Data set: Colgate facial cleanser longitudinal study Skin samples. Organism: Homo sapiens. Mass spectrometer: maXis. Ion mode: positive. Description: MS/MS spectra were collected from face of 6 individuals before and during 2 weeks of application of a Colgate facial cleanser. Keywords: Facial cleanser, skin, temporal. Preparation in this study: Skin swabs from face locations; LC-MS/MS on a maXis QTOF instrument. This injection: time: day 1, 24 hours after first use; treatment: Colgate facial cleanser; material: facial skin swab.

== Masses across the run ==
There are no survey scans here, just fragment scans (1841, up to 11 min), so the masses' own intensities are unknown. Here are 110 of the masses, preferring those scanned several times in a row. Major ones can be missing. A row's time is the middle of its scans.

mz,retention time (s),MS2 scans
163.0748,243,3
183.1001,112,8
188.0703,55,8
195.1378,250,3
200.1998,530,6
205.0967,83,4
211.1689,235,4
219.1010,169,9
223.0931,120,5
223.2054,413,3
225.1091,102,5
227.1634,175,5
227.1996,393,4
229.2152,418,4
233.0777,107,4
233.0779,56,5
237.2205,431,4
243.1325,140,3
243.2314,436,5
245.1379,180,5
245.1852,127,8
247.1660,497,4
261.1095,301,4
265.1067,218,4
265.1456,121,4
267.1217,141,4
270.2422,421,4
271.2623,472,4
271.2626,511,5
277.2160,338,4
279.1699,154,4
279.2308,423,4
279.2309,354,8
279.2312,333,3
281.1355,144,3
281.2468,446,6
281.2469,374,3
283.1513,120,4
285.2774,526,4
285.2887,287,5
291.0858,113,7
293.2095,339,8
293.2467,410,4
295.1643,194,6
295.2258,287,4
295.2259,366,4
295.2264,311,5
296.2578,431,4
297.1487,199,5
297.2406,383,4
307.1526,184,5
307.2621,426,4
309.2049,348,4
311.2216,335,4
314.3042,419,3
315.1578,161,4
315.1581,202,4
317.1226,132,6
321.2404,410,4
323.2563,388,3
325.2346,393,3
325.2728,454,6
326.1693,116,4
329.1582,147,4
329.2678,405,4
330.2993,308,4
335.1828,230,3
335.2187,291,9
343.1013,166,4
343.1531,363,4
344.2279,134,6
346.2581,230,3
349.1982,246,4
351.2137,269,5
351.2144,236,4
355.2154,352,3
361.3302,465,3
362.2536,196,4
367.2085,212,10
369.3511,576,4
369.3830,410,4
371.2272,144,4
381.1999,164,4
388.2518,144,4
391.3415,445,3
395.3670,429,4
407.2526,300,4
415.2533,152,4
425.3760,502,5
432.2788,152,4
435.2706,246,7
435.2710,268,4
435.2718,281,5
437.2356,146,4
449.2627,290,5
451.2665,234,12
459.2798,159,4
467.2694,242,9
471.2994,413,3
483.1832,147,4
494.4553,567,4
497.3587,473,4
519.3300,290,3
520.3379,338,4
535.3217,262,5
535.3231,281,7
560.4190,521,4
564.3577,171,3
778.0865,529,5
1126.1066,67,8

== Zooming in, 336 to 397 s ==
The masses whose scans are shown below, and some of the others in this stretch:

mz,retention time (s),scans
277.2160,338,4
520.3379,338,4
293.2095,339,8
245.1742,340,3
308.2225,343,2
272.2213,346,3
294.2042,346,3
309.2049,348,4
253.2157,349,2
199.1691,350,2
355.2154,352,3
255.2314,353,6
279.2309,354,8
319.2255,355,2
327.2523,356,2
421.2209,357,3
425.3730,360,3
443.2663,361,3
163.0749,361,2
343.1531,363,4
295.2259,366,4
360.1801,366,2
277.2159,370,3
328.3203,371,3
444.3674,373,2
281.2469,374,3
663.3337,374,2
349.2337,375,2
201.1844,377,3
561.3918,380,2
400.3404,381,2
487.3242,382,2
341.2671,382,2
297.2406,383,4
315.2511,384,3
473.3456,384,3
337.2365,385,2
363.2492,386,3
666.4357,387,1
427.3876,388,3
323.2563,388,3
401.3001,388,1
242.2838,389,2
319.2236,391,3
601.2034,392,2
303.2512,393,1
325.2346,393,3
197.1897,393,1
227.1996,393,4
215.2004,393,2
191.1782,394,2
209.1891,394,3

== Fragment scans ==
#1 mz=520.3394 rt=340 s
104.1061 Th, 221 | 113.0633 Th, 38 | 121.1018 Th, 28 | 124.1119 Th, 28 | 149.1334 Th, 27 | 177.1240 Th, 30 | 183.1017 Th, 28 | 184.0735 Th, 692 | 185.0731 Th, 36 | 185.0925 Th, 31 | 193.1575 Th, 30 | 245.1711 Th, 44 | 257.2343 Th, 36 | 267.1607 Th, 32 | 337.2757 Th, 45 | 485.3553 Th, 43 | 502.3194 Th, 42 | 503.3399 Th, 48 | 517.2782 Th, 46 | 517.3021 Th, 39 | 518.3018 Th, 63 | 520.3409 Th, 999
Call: LPC 18:2, C26H50NO7P, [M+H]+; lysophosphatidylcholine by its class-specific fragments.
Annotated peaks: 520.3409 C26H51NO7P+ precursor; 193.1575 C13H21O+; 185.0925 C6H18O4P+; 184.0735 C5H15NO4P+; 124.1119 C8H14N+; 121.1018 C9H13+; 104.1061 C5H14NO+

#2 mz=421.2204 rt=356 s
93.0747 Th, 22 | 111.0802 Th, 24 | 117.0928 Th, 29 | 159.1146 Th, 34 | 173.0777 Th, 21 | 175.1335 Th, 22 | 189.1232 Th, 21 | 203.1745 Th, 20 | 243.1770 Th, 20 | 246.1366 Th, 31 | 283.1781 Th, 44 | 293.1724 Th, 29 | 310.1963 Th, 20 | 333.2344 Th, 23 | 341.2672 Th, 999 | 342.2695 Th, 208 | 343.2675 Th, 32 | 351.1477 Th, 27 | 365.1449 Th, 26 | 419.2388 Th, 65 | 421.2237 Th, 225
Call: C18H38NaO7S+; most likely C18H38O7S as [M+Na]+. No structure assigned. Confidence 0.95. Likely class: Organic sulfuric acids and derivatives.
Structure candidates for C18H38O7S [M+Na]+, most likely first: 2-[2-(2-dodecoxyethoxy)ethoxy]ethyl hydrogen sulfate, CCCCCCCCCCCCOCCOCCOCCOS(=O)(=O)O (0.46); none of these (0.54)
Annotated peaks: 421.2237 C18H38NaO7S+ precursor; 341.2672 C18H38NaO4+ (loss of SO3)

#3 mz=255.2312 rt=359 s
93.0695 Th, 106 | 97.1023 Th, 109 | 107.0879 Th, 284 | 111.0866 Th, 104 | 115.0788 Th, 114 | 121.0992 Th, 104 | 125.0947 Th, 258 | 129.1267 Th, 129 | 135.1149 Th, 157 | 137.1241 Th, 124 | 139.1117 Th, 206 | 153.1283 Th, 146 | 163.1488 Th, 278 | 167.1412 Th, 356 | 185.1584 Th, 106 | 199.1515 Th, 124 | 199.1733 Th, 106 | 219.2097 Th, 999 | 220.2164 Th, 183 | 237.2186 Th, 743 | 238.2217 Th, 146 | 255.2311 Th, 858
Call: Composition C16H31O2+; not identified further. Confidence 1.00.
Annotated peaks: 255.2311 C16H31O2+ precursor; 237.2186 C16H29O+ (loss of H2O); 219.2097 C16H27+ (loss of 2 H2O); 167.1412 C11H19O+ (loss of C5H12O); 139.1117 C9H15O+; 129.1267 C8H17O+; 125.0947 C8H13O+; 93.0695 C7H9+

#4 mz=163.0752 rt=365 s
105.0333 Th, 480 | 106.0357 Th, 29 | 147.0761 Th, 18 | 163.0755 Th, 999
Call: Composition C10H11O2+; not identified further. May be an in-source fragment. Confidence 0.98.
Annotated peaks: 163.0755 C10H11O2+ precursor; 105.0333 C7H5O+ (loss of C3H6O)

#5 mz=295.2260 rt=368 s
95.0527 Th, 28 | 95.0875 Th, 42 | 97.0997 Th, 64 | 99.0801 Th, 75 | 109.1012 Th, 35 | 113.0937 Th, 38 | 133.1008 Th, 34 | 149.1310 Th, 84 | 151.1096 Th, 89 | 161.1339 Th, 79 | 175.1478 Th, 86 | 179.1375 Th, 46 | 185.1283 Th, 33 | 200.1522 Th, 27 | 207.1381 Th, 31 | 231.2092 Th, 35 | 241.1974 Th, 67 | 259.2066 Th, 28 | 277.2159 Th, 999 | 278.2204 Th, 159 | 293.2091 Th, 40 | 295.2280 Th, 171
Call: C18H31O3+; most likely C18H30O3 as [M+H]+. No structure assigned. Confidence 0.84.
Annotated peaks: 295.2280 C18H31O3+ precursor; 277.2159 C18H29O2+ (loss of H2O); 175.1478 C13H19+; 149.1310 C11H17+; 99.0801 C6H11O+; 97.0997 C7H13+

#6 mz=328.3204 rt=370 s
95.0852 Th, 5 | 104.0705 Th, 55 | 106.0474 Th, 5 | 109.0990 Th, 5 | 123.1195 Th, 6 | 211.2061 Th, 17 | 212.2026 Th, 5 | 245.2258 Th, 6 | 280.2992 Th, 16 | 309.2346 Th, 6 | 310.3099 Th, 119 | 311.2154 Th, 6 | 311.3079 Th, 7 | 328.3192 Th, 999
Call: Composition C20H42NO2+; not identified further. Confidence 0.99.
Annotated peaks: 328.3192 C20H42NO2+ precursor; 310.3099 C20H40NO+ (loss of H2O); 280.2992 C19H38N+ (loss of CH4O2); 211.2061 C14H27O+; 104.0705 C4H10NO2+; 95.0852 C7H11+

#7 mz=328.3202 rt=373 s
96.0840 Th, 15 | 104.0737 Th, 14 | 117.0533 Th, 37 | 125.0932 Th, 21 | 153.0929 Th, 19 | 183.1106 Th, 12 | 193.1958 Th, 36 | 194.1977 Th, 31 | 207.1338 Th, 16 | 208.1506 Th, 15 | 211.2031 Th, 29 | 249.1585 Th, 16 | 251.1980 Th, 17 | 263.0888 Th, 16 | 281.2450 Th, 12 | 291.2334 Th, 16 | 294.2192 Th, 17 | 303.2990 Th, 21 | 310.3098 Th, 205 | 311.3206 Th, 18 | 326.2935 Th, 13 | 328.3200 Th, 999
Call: Composition C20H42NO2+; not identified further. Confidence 0.98.
Structure candidates for C20H41NO2 [M+H]+, most likely first: N,N-Dimethylsphingosine, CCCCCCCCCCCCCC=CC(O)C(CO)N(C)C (0.09); 6-(tetradecylamino)hexanoic acid, CCCCCCCCCCCCCCNCCCCCC(=O)O (0.06); none of these (0.85)
Annotated peaks: 328.3200 C20H42NO2+ precursor; 310.3098 C20H40NO+ (loss of H2O)

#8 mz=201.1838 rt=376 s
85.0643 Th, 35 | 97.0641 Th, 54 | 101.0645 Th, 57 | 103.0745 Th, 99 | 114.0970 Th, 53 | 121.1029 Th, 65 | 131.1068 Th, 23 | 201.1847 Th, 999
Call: C12H25O2+; most likely C12H24O2 as [M+H]+. No structure assigned. Confidence 0.95.
Structure candidates for C12H24O2 [M+H]+, most likely first: Decyl acetate, CCCCCCCCCCOC(C)=O (0.44); Nonanal propyleneglycol acetal, CCCCCCCCC1OCC(C)O1 (0.11); Methyl undecanoate, CCCCCCCCCCC(=O)OC (0.06); none of these (0.39)
Annotated peaks: 201.1847 C12H25O2+ precursor; 131.1068 C7H15O2+ (loss of C5H10); 103.0745 C5H11O2+ (loss of C7H14); 97.0641 C6H9O+; 85.0643 C5H9O+

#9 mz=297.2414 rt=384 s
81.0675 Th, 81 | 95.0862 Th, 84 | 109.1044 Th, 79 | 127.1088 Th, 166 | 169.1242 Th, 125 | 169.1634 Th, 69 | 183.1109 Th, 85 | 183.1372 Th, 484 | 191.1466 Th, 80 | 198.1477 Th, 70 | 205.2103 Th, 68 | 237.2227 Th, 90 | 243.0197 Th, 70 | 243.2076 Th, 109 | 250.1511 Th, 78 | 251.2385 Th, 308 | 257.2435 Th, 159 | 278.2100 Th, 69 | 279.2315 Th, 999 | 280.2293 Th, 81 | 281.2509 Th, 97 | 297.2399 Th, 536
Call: Composition C18H33O3+; not identified further. Confidence 0.94.
Annotated peaks: 297.2399 C18H33O3+ precursor; 279.2315 C18H31O2+ (loss of H2O); 183.1372 C11H19O2+; 95.0862 C7H11+

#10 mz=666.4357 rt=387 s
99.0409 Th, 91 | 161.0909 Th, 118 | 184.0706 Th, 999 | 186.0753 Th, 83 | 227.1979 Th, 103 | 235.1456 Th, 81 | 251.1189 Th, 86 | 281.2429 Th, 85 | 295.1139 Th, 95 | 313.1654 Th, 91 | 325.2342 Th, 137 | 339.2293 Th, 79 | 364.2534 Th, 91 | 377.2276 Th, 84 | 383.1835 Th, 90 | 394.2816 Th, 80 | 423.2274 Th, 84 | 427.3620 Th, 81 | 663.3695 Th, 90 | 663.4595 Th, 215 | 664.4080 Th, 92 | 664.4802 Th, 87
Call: Best ion formula, uncertain: C33H65NO10P+. A better scan would help confirm this.

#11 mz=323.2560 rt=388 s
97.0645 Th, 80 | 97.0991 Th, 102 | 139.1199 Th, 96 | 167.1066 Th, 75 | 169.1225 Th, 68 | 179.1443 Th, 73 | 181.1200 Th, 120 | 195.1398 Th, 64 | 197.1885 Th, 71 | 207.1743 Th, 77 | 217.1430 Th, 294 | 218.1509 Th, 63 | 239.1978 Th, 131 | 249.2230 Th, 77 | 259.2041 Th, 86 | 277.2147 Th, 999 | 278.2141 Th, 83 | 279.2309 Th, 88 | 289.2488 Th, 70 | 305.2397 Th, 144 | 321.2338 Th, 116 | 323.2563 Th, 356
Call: C20H35O3+; most likely C20H34O3 as [M+H]+. No structure assigned. Confidence 0.78. Likely class: Fatty Acyls.
Annotated peaks: 323.2563 C20H35O3+ precursor; 279.2309 C18H31O2+ (loss of C2H4O); 277.2147 C18H29O2+ (loss of C2H6O); 259.2041 C18H27O+; 239.1978 C15H27O2+ (loss of C5H8O); 207.1743 C14H23O+; 197.1885 C13H25O+; 169.1225 C10H17O2+; 167.1066 C10H15O2+; 97.0645 C6H9O+

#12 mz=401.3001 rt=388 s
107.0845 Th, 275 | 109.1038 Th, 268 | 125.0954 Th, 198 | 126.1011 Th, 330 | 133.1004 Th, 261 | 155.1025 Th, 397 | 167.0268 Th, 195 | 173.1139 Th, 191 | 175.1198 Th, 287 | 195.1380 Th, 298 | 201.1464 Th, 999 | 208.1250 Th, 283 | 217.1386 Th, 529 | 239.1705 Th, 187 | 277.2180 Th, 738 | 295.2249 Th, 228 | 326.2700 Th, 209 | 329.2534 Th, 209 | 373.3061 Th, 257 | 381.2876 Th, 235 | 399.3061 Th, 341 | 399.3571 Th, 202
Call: Losses from the precursor: CO to 373.3061, C2H5NO2 to 326.2700. Small ions: 133.1004 C10H13+. Formula: undetermined. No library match.

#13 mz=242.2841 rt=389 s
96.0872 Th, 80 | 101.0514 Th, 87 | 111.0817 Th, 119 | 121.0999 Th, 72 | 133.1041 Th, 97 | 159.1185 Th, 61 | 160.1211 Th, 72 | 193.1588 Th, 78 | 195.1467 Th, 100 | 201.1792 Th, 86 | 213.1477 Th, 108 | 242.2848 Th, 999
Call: Best ion formula, uncertain: C16H36N+.

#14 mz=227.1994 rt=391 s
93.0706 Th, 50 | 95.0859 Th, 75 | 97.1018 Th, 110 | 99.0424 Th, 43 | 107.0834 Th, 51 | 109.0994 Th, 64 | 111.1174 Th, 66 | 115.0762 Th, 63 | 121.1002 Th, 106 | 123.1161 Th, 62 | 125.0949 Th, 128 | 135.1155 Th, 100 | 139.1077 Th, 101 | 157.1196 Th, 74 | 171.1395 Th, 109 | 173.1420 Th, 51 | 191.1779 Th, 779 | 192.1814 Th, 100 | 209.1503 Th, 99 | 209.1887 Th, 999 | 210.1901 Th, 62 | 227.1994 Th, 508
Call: [M+H]+ of C14H26O2; a weak lead is delta-Tetradecalactone, CCCCCCCCCC1CCCC(=O)O1 or something close to it. Confidence 0.51.
Structure candidates for C14H26O2 [M+H]+, most likely first: delta-Tetradecalactone, CCCCCCCCCC1CCCC(=O)O1 (0.36); gamma-Tetradecalactone, CCCCCCCCCCC1CCC(=O)O1 (0.07); 8-heptyloxocan-2-one, CCCCCCCC1CCCCCC(=O)O1 (0.04); none of these (0.53)
Annotated peaks: 227.1994 C14H27O2+ precursor; 209.1887 C14H25O+ (loss of H2O); 191.1779 C14H23+ (loss of 2 H2O); 125.0949 C8H13O+; 123.1161 C9H15+; 121.1002 C9H13+; 115.0762 C6H11O2+; 111.1174 C8H15+; 99.0424 C5H7O2+; 97.1018 C7H13+; 95.0859 C7H11+; 93.0706 C7H9+

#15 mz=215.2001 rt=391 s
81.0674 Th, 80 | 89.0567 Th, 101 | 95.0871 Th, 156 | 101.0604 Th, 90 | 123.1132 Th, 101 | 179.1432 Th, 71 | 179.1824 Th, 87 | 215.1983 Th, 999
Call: Best ion formula, uncertain: C13H27O2+.

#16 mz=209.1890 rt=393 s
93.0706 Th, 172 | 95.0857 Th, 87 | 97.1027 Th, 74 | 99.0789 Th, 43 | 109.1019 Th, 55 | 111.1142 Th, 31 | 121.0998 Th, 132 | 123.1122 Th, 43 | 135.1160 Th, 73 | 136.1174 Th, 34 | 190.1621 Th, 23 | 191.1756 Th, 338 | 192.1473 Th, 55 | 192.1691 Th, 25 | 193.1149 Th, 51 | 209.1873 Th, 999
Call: Appears at about the same time as scan 14, and together they fit one molecule, C14H26O2, as [M+H]+ there and [M+H-H2O]+ here. Without that clue: Small ions: 109.1019 C8H13+, 95.0857 C7H11+, 93.0706 C7H9+. Formula: undetermined. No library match.

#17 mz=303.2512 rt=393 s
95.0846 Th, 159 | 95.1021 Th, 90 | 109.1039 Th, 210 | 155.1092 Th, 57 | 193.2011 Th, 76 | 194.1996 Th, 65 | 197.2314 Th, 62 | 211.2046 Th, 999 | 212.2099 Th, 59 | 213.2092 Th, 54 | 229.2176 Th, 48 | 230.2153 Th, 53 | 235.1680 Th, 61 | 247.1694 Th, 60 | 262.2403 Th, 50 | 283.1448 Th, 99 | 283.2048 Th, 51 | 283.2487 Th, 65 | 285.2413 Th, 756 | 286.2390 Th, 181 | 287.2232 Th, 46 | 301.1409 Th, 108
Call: Likely the lipid MG 14:0 (C17H34O4, [M+H]+). A better scan would help confirm this. Confidence 0.85.
Annotated peaks: 285.2413 C17H33O3+ (loss of H2O); 211.2046 C14H27O+ (loss of C3H8O3); 95.0846 C7H11+

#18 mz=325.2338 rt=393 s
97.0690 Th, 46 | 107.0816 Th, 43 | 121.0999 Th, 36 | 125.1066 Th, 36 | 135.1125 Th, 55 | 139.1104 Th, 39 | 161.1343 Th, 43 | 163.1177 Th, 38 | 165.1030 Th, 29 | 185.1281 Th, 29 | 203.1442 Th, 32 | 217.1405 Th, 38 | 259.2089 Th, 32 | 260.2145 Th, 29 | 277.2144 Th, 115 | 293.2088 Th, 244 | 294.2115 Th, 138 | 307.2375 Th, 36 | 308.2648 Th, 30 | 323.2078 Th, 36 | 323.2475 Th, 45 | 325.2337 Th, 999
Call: Elutes with scan 17, and together they fit one molecule, C17H34O4, as [M+H]+ there and [M+Na]+ here. Going by this scan only: Composition C19H33O4+; not identified further. A better scan would help confirm this.

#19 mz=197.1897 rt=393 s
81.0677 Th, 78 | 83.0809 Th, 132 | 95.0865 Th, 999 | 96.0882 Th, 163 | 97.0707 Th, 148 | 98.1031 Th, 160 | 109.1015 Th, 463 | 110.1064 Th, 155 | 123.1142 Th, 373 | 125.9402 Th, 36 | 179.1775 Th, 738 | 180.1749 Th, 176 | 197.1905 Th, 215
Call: Composition C13H25O+; not identified further. A better scan would help confirm this. Confidence 0.98.
Annotated peaks: 197.1905 C13H25O+ precursor; 179.1775 C13H23+ (loss of H2O); 109.1015 C8H13+ (loss of C5H12O); 95.0865 C7H11+

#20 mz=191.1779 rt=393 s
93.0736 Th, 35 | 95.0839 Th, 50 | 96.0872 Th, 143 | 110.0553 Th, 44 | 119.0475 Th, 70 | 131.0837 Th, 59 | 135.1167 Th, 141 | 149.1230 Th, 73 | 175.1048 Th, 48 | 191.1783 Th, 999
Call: Best ion formula, uncertain: C14H23+. A better scan would help confirm this.

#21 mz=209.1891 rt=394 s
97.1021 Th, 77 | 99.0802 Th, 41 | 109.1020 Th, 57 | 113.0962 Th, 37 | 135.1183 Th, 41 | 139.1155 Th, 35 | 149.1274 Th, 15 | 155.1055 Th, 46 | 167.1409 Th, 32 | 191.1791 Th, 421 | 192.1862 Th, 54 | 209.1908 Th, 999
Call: Appears at about the same time as scan 14, and the two masses fit one molecule, C14H26O2, as [M+H]+ there and [M+H-H2O]+ here. The ion is then C14H25O+.
Annotated peaks: 209.1908 C14H25O+ precursor; 191.1791 C14H23+ (loss of H2O); 113.0962 C7H13O+ (loss of C7H12); 109.1020 C8H13+; 99.0802 C6H11O+; 97.1021 C7H13+

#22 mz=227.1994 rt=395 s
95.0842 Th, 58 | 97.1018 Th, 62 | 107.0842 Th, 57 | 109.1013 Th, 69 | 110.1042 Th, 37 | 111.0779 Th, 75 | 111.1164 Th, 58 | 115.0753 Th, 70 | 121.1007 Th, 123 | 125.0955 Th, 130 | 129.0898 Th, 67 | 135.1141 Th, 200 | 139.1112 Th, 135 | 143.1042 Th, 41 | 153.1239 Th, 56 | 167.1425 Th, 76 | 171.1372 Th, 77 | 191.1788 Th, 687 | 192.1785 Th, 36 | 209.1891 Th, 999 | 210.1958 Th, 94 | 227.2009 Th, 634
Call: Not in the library, but it fragments like delta-Tridecalactone (CCCCCCCCC1CCCC(=O)O1) offset by +14.0157 = +CH2. (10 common, 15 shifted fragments) Ion C14H27O2+, neutral C14H26O2. Suggests one more CH2 (methylated form or homolog). Treat the relationship as a lead only.
Annotated peaks: 227.2009 C14H27O2+ precursor; 209.1891 C14H25O+ (loss of H2O); 191.1788 C14H23+ (loss of 2 H2O); 171.1372 C10H19O2+ (loss of C4H8); 167.1425 C11H19O+ (loss of C3H8O); 139.1112 C9H15O+ (loss of C5H12O); 129.0898 C7H13O2+ (loss of C7H14); 125.0955 C8H13O+; 121.1007 C9H13+; 115.0753 C6H11O2+; 111.1164 C8H15+; 109.1013 C8H13+; 107.0842 C8H11+; 97.1018 C7H13+; 95.0842 C7H11+

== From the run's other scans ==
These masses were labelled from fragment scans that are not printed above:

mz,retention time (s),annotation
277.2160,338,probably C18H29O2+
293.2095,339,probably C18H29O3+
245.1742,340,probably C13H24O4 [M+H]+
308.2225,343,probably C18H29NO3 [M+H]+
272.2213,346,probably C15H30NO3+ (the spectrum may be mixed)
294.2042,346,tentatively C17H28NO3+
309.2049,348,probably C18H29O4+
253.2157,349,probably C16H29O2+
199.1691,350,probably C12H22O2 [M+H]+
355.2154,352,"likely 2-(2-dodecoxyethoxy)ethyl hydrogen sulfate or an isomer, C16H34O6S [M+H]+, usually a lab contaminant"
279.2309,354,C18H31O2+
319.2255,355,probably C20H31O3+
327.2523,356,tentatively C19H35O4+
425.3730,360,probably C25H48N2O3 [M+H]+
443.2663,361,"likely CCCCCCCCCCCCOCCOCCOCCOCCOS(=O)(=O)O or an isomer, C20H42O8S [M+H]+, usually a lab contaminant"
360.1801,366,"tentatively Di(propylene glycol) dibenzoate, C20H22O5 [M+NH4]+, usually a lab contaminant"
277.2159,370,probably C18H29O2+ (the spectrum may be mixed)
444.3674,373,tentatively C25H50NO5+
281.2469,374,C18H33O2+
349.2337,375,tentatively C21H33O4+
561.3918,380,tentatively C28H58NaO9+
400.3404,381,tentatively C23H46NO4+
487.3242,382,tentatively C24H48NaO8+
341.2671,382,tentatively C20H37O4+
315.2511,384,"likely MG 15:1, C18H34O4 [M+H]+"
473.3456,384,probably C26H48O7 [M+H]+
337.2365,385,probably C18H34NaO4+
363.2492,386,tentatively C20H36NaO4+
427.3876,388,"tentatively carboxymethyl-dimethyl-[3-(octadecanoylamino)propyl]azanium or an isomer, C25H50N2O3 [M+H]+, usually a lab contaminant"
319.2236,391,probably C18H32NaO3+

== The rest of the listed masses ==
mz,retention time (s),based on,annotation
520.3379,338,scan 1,"LPC 18:2, C26H50NO7P [M+H]+"
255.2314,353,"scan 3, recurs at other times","C16H31O2+ (perhaps background, or a peak's tail)"
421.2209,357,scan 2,probably C18H38O7S [M+Na]+
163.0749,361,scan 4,C10H11O2+
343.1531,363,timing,"probably [M+H]+ of the molecule that gives 360.1801 (tentatively Di(propylene glycol) dibenzoate), usually a lab contaminant"
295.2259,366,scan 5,probably C18H30O3 [M+H]+
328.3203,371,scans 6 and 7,C20H42NO2+
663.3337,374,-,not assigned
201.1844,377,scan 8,probably C12H24O2 [M+H]+
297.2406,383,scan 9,C18H33O3+
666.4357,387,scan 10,tentatively C33H65NO10P+
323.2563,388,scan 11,probably C20H34O3 [M+H]+
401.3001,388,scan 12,not assigned
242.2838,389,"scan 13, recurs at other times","tentatively C16H36N+ (perhaps background, or a peak's tail)"
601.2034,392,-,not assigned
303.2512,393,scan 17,"likely MG 14:0, C17H34O4 [M+H]+"
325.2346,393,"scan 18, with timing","probably C19H33O4+, though it may just be [M+Na]+ of the molecule that gives 303.2512 (likely MG 14:0)"
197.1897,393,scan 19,probably C13H25O+
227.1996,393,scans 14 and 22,"tentatively delta-Tetradecalactone or an isomer, C14H26O2 [M+H]+"
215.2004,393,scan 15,tentatively C13H27O2+
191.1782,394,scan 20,tentatively C14H23+
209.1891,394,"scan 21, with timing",probably [M+H-H2O]+ of the molecule that gives 227.1996 (tentatively delta-Tetradecalactone or an isomer)

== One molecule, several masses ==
- At 366 s, 2 masses probably come from one molecule, tentatively Di(propylene glycol) dibenzoate (C20H22O5), usually a lab contaminant: 360.1801 [M+NH4]+ and 343.1531 [M+H]+.
- At 393 s, 2 masses probably come from one molecule, tentatively delta-Tetradecalactone or an isomer (C14H26O2): 227.1996 [M+H]+ and 209.1891 [M+H-H2O]+.